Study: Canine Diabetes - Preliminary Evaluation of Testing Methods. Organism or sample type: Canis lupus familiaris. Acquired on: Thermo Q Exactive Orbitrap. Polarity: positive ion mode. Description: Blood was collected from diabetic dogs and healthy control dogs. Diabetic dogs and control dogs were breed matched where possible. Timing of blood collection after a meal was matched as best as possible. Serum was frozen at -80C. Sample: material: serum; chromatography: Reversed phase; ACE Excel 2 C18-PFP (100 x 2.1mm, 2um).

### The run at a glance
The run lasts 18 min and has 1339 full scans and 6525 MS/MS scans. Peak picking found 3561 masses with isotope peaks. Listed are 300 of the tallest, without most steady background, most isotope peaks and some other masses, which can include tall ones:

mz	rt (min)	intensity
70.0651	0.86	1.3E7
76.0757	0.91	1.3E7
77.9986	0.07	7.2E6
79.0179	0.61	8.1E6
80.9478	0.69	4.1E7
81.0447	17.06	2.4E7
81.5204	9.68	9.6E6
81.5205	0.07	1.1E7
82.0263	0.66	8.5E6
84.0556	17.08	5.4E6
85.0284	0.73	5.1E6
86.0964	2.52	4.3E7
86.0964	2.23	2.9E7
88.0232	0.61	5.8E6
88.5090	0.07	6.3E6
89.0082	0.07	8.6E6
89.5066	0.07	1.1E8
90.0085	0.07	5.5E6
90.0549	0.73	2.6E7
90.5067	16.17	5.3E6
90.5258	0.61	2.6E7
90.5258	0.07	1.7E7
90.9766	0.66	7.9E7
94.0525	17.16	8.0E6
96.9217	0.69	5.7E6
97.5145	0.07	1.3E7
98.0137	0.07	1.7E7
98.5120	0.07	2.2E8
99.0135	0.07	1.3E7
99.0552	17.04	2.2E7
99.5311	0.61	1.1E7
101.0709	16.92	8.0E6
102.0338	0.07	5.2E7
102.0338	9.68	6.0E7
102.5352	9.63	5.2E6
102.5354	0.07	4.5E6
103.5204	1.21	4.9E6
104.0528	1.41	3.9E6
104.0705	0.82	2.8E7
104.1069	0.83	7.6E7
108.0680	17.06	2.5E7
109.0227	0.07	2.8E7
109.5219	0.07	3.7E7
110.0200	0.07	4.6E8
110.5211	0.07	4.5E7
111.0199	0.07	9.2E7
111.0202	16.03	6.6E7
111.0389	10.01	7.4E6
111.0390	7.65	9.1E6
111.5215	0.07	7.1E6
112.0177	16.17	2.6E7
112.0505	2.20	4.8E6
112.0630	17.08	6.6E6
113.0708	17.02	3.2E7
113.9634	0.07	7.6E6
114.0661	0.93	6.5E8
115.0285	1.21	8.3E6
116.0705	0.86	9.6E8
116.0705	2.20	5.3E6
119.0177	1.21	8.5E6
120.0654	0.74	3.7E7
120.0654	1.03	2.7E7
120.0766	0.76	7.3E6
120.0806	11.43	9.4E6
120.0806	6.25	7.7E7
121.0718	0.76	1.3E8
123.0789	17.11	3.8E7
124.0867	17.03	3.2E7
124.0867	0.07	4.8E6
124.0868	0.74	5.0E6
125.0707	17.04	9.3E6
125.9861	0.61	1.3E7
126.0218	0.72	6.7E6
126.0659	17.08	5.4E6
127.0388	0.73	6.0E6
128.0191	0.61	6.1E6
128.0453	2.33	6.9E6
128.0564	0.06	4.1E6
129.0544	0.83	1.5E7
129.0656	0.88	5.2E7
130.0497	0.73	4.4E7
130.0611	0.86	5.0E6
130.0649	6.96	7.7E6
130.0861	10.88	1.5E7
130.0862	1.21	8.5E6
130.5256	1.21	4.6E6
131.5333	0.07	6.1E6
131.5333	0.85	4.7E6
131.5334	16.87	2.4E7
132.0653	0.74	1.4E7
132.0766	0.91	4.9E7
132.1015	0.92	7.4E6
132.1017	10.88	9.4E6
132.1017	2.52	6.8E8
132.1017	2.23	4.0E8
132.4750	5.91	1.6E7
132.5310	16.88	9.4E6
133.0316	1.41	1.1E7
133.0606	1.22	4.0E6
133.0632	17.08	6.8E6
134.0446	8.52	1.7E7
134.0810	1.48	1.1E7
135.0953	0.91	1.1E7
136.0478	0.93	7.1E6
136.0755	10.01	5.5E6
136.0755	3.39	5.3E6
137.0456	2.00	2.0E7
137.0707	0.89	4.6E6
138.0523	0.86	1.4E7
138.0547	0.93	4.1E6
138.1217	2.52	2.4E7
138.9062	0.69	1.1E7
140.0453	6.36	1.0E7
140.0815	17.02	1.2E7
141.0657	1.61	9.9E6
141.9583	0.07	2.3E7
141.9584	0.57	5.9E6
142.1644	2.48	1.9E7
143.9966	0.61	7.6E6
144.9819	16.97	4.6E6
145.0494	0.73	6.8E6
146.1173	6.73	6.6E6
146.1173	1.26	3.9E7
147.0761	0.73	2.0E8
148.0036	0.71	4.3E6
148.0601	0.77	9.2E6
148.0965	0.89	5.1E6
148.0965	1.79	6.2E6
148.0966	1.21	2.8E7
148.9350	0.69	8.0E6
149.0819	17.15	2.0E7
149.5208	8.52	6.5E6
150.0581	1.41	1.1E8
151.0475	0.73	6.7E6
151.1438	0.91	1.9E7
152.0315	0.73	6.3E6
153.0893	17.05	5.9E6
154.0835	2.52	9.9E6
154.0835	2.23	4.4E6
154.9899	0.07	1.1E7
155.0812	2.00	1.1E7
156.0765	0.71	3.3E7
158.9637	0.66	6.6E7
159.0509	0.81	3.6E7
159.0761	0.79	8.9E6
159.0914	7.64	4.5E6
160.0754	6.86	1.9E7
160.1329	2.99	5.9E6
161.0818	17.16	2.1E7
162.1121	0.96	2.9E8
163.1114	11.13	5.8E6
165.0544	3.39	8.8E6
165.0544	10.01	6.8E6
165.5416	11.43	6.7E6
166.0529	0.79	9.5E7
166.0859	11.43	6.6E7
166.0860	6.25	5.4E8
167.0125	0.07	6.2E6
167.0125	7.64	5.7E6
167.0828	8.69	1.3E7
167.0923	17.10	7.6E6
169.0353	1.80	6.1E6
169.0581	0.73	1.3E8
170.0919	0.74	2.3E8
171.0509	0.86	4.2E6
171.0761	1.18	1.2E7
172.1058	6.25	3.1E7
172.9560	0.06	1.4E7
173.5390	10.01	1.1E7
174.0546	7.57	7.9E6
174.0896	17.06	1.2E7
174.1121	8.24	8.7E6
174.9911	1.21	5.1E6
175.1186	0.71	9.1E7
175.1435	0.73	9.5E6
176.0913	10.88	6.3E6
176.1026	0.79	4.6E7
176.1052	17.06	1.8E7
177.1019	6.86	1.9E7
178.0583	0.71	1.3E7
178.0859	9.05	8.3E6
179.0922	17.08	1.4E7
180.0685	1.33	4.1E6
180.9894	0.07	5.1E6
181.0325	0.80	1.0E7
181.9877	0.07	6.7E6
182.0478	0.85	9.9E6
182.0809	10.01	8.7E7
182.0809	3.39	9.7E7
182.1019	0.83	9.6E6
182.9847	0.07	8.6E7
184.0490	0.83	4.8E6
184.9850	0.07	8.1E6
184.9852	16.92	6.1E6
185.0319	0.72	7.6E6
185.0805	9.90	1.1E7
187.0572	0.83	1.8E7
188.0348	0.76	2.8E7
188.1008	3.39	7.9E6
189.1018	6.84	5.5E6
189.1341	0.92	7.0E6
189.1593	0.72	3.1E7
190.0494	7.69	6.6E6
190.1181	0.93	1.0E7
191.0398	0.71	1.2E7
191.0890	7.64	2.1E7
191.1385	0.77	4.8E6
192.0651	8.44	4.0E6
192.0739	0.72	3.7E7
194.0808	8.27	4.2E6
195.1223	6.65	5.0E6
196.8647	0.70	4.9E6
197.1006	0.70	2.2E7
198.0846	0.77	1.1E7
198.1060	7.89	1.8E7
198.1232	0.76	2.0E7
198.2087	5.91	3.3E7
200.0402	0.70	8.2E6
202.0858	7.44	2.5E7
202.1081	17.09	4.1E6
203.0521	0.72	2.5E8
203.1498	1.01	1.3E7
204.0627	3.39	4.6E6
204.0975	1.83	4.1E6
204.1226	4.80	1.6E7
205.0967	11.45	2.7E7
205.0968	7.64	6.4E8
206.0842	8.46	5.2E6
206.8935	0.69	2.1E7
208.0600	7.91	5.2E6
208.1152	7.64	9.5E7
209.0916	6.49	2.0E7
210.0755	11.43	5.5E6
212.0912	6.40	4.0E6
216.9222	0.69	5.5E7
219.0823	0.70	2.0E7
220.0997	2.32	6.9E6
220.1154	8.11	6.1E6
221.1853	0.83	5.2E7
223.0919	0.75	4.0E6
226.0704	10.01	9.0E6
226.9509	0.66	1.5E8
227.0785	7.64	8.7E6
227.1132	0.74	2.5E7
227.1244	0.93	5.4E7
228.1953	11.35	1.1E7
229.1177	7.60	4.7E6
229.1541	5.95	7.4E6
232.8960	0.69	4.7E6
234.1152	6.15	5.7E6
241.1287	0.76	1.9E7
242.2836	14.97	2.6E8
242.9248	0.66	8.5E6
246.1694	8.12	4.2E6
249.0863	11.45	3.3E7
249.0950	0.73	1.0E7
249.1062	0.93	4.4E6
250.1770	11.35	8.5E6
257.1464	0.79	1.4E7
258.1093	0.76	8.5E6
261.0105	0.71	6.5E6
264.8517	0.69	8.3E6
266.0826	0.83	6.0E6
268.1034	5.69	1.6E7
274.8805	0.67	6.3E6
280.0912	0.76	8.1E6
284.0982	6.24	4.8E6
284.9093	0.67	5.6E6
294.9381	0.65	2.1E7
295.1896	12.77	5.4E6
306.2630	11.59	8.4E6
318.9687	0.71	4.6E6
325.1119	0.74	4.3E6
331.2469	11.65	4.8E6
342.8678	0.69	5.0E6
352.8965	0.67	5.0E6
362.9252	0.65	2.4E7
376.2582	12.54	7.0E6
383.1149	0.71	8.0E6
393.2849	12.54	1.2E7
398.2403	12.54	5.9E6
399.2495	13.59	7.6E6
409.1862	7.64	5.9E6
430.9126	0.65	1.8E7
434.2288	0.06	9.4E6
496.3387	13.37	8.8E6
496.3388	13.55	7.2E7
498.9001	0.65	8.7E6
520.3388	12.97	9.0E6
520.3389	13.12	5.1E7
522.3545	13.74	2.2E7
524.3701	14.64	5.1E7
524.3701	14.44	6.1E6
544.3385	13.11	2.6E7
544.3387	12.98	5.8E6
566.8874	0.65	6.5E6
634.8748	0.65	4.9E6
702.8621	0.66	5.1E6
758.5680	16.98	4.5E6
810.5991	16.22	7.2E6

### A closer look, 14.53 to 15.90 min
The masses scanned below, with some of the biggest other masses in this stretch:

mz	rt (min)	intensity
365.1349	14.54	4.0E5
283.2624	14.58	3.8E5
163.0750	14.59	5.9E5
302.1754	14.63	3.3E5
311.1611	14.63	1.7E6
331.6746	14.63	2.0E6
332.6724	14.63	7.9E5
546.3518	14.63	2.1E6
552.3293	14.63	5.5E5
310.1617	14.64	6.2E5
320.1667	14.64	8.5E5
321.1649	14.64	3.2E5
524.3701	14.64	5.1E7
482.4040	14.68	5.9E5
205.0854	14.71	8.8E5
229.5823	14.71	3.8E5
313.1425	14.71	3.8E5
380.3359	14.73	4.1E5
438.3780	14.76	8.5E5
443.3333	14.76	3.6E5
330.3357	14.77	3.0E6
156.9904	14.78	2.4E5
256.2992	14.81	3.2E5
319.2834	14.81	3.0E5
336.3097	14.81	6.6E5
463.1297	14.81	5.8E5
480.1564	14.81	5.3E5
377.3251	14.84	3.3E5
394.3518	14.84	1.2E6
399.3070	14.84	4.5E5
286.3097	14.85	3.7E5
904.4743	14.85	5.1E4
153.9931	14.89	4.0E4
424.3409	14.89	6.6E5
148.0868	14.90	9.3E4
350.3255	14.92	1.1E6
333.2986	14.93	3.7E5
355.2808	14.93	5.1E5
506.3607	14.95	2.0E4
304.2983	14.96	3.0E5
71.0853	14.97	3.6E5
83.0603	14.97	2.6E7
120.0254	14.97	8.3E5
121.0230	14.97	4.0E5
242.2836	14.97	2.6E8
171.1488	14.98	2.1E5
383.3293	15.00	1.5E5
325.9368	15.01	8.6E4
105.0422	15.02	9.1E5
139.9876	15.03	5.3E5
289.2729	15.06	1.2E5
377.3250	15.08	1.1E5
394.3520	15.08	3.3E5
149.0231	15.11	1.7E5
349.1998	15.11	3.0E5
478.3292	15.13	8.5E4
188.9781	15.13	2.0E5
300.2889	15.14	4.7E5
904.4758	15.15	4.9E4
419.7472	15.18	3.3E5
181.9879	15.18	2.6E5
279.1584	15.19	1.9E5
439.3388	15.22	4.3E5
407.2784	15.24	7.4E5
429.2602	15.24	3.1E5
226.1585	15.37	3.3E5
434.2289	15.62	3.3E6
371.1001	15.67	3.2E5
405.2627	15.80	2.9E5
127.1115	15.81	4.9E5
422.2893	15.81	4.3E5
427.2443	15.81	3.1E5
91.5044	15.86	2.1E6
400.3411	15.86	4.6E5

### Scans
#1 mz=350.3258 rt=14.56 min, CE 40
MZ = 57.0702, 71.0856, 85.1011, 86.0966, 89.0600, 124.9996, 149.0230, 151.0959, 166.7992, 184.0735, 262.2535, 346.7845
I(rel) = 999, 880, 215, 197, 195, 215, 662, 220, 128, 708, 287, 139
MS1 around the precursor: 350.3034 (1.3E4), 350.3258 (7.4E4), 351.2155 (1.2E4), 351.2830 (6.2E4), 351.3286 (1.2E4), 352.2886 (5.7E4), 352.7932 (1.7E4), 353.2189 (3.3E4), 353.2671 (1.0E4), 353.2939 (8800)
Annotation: No confident match or formula.

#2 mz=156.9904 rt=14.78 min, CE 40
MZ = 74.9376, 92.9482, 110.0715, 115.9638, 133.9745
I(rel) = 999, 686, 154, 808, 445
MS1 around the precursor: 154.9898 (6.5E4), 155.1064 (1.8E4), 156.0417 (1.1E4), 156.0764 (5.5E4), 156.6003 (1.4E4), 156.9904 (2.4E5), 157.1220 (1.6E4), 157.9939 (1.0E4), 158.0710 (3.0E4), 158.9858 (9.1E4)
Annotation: Reads as inorganic or metal-containing ion.

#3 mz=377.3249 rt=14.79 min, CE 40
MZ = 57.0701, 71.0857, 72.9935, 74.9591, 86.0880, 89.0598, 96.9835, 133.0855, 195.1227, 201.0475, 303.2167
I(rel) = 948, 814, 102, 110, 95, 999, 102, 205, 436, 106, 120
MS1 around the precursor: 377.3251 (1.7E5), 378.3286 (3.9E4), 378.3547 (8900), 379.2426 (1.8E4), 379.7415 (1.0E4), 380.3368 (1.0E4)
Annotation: Tentatively 2-[2-[2-(2-tridecoxyethoxy)ethoxy]ethoxy]ethanol, CCCCCCCCCCCCCOCCOCCOCCOCCO or a related isomer (C21H44O5, [M+H]+). Likely class: Organooxygen compounds.
Peak assignments: 195.1227 C8H19O5+; 71.0857 C5H11+; 57.0701 C4H9+

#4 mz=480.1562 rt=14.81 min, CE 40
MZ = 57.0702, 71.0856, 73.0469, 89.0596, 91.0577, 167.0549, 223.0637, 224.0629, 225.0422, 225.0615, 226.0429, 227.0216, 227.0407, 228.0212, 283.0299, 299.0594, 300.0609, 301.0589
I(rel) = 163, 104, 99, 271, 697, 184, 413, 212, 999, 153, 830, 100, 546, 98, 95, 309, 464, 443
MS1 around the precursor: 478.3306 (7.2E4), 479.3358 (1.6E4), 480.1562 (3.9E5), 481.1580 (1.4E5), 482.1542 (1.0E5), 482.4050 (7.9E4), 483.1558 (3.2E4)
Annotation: Reads as siloxane background ion.

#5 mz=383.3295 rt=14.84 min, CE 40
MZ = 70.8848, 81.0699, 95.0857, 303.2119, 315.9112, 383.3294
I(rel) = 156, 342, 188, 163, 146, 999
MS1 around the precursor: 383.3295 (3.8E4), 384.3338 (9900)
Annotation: Ion formula probably C27H43O+. Likely class: Steroids and steroid derivatives.
Peak assignments: 383.3294 C27H43O+ (precursor); 95.0857 C7H11+; 81.0699 C6H9+
Candidates for C27H42O [M+H]+, with the chance of each: 3,5-cholestadien-7-one, CC(C)CCCC(C)C1CCC2C3C(=O)C=C4C=CCCC4(C)C3CCC12C 47%; CC(C)CCCC(C)C1CCC2C3C(C=O)=C4C=CCCC4(C)C3CCC12C 5%; none of these 48%

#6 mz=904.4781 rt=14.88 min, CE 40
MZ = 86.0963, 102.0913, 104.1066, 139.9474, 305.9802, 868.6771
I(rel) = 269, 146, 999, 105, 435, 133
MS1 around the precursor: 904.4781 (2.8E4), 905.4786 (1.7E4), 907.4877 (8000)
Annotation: No annotation.

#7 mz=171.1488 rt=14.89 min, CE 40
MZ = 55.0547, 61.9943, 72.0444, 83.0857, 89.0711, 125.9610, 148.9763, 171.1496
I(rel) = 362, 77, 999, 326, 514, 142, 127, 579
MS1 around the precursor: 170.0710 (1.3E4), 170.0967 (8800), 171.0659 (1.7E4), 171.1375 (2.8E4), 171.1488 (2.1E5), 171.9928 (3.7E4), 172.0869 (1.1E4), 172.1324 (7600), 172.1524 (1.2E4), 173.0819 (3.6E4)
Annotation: C9H19N2O+; most likely C9H18N2O as [M+H]+. No structure assigned.
Peak assignments: 171.1496 C9H19N2O+ (precursor); 89.0711 C3H9N2O+ (C6H10 lost); 83.0857 C6H11+ (C3H8N2O lost); 72.0444 C3H6NO+ (C6H13N lost); 55.0547 C4H7+
Candidates for C9H18N2O [M+H]+, with the chance of each: 3-Cyclohexyl-1,1-dimethylurea, CN(C)C(=O)NC1CCCCC1 27%; none of these 73%

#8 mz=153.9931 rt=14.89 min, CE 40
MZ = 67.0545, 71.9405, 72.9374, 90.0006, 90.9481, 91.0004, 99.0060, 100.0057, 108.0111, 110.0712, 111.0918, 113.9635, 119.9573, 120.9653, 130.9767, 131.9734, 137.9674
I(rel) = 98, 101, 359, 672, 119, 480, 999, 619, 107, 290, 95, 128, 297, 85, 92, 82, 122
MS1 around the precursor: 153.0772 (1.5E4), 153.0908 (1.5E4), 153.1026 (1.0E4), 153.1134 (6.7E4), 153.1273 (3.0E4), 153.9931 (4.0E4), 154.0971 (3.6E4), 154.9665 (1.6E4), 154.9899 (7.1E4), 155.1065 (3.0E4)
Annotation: No confident match or formula.

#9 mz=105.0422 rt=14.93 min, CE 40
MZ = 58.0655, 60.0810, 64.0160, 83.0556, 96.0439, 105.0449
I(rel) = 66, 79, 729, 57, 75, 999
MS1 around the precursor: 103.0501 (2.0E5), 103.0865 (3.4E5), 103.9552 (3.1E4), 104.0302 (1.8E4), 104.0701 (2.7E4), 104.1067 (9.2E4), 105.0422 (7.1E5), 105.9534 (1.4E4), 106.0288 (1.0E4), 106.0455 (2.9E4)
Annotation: No annotation.

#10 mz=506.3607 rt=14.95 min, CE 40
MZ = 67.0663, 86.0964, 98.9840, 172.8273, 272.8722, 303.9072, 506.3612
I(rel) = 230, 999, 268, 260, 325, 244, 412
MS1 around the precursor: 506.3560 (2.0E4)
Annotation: Ion formula probably C26H53NO6P+. Another ion of the same compound would help confirm this.
Peak assignments: 506.3612 C26H53NO6P+ (precursor); 98.9840 H4O4P+; 86.0964 C5H12N+

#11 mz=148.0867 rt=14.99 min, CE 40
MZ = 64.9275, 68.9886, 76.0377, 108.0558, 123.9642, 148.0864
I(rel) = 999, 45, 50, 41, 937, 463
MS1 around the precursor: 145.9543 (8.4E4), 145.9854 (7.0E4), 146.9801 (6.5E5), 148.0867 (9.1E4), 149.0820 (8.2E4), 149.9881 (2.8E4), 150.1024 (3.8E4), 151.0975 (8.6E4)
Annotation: Ion formula probably C8H10N3+. A better scan would help confirm this. Much of the strong signal is not assigned to this ion.

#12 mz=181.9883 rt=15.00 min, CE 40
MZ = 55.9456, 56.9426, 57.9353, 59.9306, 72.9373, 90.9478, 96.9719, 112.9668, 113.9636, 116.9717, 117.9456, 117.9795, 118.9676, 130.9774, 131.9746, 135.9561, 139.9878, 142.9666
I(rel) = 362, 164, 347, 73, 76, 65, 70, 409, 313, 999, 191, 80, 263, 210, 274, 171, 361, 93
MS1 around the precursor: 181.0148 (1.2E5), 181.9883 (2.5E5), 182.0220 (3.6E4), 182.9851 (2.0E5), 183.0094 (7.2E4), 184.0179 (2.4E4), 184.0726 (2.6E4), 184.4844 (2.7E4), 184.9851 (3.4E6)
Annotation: Reads as inorganic or metal-containing ion.

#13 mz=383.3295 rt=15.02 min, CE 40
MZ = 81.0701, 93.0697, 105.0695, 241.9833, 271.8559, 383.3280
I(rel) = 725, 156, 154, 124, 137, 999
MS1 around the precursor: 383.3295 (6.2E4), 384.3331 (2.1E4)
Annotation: Tentative formulas, best first: C27H43O+, score 0.84. Assuming C27H43O+: peaks explained: 105.0695 C8H9+, 93.0697 C7H9+, 81.0701 C6H9+.

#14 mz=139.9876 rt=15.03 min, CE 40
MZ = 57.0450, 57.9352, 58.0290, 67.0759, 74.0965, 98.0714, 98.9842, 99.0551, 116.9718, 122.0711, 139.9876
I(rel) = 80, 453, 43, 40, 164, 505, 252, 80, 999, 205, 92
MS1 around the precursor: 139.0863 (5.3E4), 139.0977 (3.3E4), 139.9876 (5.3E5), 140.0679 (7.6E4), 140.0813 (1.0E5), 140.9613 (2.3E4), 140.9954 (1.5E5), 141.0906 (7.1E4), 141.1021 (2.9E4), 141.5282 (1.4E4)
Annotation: Reads as inorganic or metal-containing ion.

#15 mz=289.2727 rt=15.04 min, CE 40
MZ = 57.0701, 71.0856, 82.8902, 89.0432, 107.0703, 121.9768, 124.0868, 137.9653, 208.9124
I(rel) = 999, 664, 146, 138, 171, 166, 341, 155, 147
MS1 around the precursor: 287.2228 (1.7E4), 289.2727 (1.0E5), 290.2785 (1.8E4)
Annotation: Ion formula probably C17H37O3+.
Peak assignments: 107.0703 C4H11O3+; 71.0856 C5H11+; 57.0701 C4H9+

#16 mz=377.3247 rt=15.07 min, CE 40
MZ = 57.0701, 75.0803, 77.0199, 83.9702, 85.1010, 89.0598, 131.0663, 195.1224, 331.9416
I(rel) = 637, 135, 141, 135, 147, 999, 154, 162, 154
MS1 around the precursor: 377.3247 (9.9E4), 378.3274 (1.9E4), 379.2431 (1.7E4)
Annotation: C21H45O5+; most likely C21H44O5 as [M+H]+. No structure assigned. Likely class: Organooxygen compounds.
Peak assignments: 195.1224 C8H19O5+; 85.1010 C6H13+; 75.0803 C4H11O+; 57.0701 C4H9+
Candidates for C21H44O5 [M+H]+, with the chance of each: 2-[2-[2-(2-tridecoxyethoxy)ethoxy]ethoxy]ethanol, CCCCCCCCCCCCCOCCOCCOCCOCCO 46%; none of these 54%

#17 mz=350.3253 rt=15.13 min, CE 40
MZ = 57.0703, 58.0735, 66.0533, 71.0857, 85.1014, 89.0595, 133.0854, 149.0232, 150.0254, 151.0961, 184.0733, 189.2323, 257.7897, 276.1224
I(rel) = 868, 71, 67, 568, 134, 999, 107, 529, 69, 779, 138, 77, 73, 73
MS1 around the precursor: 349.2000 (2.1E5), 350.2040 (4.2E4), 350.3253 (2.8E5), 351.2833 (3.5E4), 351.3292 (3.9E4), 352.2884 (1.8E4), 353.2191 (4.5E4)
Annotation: Tentatively 2-[2-(2-tridecoxyethoxy)ethoxy]ethanol, CCCCCCCCCCCCCOCCOCCOCCO or a related isomer (C19H40O4, [M+NH4]+). Likely class: Organooxygen compounds.
Peak assignments: 151.0961 C6H15O4+; 85.1014 C6H13+; 71.0857 C5H11+; 57.0703 C4H9+

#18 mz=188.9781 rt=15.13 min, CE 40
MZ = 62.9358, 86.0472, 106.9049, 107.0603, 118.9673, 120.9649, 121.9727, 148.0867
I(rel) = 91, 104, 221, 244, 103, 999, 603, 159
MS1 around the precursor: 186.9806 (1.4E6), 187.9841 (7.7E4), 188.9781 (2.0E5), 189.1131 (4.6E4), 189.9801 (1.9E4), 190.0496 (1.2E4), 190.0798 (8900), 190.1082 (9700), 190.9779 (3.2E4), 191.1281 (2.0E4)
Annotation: Reads as inorganic or metal-containing ion.

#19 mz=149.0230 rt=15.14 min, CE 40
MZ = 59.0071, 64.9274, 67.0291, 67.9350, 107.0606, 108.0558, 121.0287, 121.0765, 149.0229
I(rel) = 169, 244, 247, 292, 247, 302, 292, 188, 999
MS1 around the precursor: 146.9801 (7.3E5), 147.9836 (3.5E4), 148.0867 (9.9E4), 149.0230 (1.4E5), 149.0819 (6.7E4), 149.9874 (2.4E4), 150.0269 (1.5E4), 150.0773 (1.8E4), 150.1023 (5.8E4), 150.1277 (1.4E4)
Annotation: Composition C8H5O3+; not identified further. A better scan would help confirm this.

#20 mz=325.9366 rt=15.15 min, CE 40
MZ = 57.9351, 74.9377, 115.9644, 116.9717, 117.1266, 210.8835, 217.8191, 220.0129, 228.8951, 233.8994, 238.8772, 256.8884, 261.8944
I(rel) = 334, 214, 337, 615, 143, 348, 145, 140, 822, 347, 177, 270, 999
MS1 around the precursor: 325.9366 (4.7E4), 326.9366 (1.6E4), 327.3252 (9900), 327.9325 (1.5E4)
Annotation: Reads as inorganic or metal-containing ion.

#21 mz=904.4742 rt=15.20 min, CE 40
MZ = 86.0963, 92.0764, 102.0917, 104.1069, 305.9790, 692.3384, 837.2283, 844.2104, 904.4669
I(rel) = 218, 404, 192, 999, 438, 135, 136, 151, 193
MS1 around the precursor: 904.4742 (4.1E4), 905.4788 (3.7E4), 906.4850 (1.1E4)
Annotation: Not annotated.

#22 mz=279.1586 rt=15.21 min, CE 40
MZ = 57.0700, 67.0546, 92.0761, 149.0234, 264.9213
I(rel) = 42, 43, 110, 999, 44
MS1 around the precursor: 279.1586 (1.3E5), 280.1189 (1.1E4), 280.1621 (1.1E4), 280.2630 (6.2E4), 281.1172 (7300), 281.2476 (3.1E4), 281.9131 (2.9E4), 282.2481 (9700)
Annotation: Tentatively Dibutyl phthalate, CCCCOC(=O)c1ccccc1C(=O)OCCCC or a related isomer (C16H22O4, [M+H]+). Likely class: Benzene and substituted derivatives.
Peak assignments: 149.0234 C8H5O3+; 67.0546 C5H7+; 57.0700 C4H9+
Candidates for C16H22O4 [M+H]+, with the chance of each: Dibutyl phthalate, CCCCOC(=O)c1ccccc1C(=O)OCCCC 48%; Diisobutyl phthalate, CC(C)COC(=O)c1ccccc1C(=O)OCC(C)C 10%; MEHP, CCCCC(CC)COC(=O)c1ccccc1C(=O)O 5%; Octyl hydrogen phthalate, CCCCCCCCOC(=O)c1ccccc1C(=O)O 3%; none of these 34%

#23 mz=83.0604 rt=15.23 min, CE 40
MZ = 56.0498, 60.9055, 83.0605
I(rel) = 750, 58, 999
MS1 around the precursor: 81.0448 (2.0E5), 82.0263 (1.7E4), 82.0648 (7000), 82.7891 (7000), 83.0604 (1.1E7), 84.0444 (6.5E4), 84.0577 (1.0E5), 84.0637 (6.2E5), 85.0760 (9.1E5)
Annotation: C4H7N2+; most likely C4H6N2 as [M+H]+. No structure assigned. A better scan would help confirm this.
Peak assignments: 83.0605 C4H7N2+ (precursor); 56.0498 C3H6N+ (HCN lost)
Candidates for C4H6N2 [M+H]+, with the chance of each: Fomepizole, Cc1cn[nH]c1 14%; 2-(aziridin-1-yl)acetonitrile, N#CCN1CC1 6%; 2-aminobut-3-enenitrile, C=CC(N)C#N 6%; 4-methylimidazole, Cc1cnc[nH]1 3%; none of these 71%

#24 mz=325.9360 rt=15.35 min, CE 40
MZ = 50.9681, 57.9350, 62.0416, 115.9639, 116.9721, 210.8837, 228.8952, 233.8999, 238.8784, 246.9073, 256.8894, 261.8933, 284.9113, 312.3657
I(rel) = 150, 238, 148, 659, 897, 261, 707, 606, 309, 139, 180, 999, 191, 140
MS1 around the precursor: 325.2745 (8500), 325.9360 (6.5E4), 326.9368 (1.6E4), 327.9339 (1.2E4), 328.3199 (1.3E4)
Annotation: Reads as inorganic or metal-containing ion.

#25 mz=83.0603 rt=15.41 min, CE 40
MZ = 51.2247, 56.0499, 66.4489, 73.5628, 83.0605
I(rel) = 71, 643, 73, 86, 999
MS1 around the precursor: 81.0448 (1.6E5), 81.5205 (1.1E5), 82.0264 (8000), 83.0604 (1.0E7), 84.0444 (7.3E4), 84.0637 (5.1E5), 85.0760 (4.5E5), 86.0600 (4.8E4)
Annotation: Composition C4H7N2+; not identified further. A better scan would help confirm this.
Peak assignments: 83.0605 C4H7N2+ (precursor); 56.0499 C3H6N+ (HCN lost)
Candidates for C4H6N2 [M+H]+, with the chance of each: Fomepizole, Cc1cn[nH]c1 19%; 1-Methylimidazole, Cn1ccnc1 5%; none of these 76%

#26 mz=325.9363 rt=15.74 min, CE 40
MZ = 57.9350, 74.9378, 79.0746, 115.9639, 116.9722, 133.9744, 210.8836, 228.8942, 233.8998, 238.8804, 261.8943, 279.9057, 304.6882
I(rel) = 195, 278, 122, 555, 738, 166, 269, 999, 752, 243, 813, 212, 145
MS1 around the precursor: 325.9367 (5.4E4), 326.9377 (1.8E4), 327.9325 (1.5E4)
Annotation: Reads as inorganic or metal-containing ion.

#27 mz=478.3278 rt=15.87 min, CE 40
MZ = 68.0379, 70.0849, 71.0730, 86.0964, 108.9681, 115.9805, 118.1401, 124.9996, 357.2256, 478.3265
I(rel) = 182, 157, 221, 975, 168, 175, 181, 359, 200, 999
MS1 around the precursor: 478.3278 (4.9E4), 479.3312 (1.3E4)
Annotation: Ion formula probably C24H49NO6P+. Likely class: Glycerophospholipids.
Peak assignments: 478.3265 C24H49NO6P+ (precursor); 124.9996 C2H6O4P+; 108.9681 CH2O4P+; 86.0964 C5H12N+

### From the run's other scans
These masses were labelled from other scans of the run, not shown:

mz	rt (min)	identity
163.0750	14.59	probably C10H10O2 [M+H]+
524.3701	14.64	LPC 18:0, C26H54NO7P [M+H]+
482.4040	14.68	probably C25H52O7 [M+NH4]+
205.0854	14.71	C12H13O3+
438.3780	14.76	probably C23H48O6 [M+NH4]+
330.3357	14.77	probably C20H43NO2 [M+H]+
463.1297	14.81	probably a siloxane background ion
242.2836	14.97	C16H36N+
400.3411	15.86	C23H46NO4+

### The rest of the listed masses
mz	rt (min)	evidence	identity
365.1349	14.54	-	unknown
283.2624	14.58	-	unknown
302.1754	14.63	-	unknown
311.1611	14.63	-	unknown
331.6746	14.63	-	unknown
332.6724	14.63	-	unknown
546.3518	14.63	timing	probably [M+Na]+ of the molecule that gives 524.3701 (LPC 18:0)
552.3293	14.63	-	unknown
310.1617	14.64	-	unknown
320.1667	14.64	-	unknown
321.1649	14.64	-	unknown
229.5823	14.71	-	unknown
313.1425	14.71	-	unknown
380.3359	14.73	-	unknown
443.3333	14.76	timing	probably [M+Na]+ of the molecule that gives 438.3780 (C23H48O6)
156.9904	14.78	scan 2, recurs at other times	probably an inorganic or metal-containing ion (perhaps background, or a peak's tail)
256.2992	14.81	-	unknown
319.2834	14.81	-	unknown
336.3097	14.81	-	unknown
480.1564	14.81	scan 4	probably a siloxane background ion
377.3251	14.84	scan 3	tentatively 2-[2-[2-(2-tridecoxyethoxy)ethoxy]ethoxy]ethanol or an isomer, C21H44O5 [M+H]+, usually a lab contaminant
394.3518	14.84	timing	probably [M+NH4]+ of the molecule that gives 377.3251 (C21H44O5), usually a lab contaminant
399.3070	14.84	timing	probably [M+Na]+ of the molecule that gives 377.3251 (C21H44O5), usually a lab contaminant
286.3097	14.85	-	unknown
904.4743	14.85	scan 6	unknown
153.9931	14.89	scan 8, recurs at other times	unknown (perhaps background, or a peak's tail)
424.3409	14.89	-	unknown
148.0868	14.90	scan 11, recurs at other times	tentatively C8H10N3+ (the spectrum may be mixed) (perhaps background, or a peak's tail)
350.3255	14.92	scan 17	tentatively 2-[2-(2-tridecoxyethoxy)ethoxy]ethanol or an isomer, C19H40O4 [M+NH4]+, usually a lab contaminant
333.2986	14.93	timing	probably [M+H]+ of the molecule that gives 350.3255 (tentatively 2-[2-(2-tridecoxyethoxy)ethoxy]ethanol or an isomer), usually a lab contaminant
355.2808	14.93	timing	probably [M+Na]+ of the molecule that gives 350.3255 (tentatively 2-[2-(2-tridecoxyethoxy)ethoxy]ethanol or an isomer), usually a lab contaminant
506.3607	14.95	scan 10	tentatively C26H53NO6P+
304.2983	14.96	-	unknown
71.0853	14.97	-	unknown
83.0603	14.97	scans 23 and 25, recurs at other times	probably C4H6N2 [M+H]+ (perhaps background, or a peak's tail)
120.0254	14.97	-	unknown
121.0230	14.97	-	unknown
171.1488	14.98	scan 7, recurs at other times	probably C9H18N2O [M+H]+ (perhaps background, or a peak's tail)
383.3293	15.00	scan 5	tentatively C27H43O+
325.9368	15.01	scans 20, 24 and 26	probably an inorganic or metal-containing ion
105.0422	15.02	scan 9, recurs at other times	unknown (perhaps background, or a peak's tail)
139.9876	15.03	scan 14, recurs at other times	probably an inorganic or metal-containing ion (perhaps background, or a peak's tail)
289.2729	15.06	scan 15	tentatively C17H37O3+
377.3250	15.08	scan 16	probably C21H44O5 [M+H]+
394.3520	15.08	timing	probably [M+NH4]+ of the molecule that gives 377.3250 (C21H44O5)
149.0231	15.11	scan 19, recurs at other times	probably C8H5O3+ (perhaps background, or a peak's tail)
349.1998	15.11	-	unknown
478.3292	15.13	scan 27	tentatively C24H49NO6P+
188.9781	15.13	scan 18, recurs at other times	probably an inorganic or metal-containing ion (perhaps background, or a peak's tail)
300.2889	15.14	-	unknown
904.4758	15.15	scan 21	unknown
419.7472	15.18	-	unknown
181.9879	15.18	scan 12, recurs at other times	probably an inorganic or metal-containing ion (perhaps background, or a peak's tail)
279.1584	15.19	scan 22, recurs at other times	tentatively Dibutyl phthalate or an isomer, C16H22O4 [M+H]+, usually a lab contaminant (perhaps background, or a peak's tail)
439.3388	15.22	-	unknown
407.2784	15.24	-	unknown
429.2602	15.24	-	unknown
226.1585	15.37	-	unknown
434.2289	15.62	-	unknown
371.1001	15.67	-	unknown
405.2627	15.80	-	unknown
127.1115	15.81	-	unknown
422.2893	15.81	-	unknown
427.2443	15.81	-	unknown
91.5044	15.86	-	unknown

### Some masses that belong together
- At 14.64 min, 2 masses probably come from one molecule, LPC 18:0 (C26H54NO7P): 524.3701 [M+H]+ and 546.3518 [M+Na]+.
- At 14.76 min, 2 masses probably come from one molecule, C23H48O6: 438.3780 [M+NH4]+ and 443.3333 [M+Na]+.
- At 14.84 min, 3 masses probably come from one molecule, tentatively 2-[2-[2-(2-tridecoxyethoxy)ethoxy]ethoxy]ethanol or an isomer (C21H44O5), usually a lab contaminant: 377.3251 [M+H]+, 399.3070 [M+Na]+ and 394.3518 [M+NH4]+.
- At 14.92 min, 3 masses probably come from one molecule, tentatively 2-[2-(2-tridecoxyethoxy)ethoxy]ethanol or an isomer (C19H40O4), usually a lab contaminant: 350.3255 [M+NH4]+, 333.2986 [M+H]+ and 355.2808 [M+Na]+.
- At 15.08 min, 2 masses probably come from one molecule, C21H44O5: 377.3250 [M+H]+ and 394.3520 [M+NH4]+.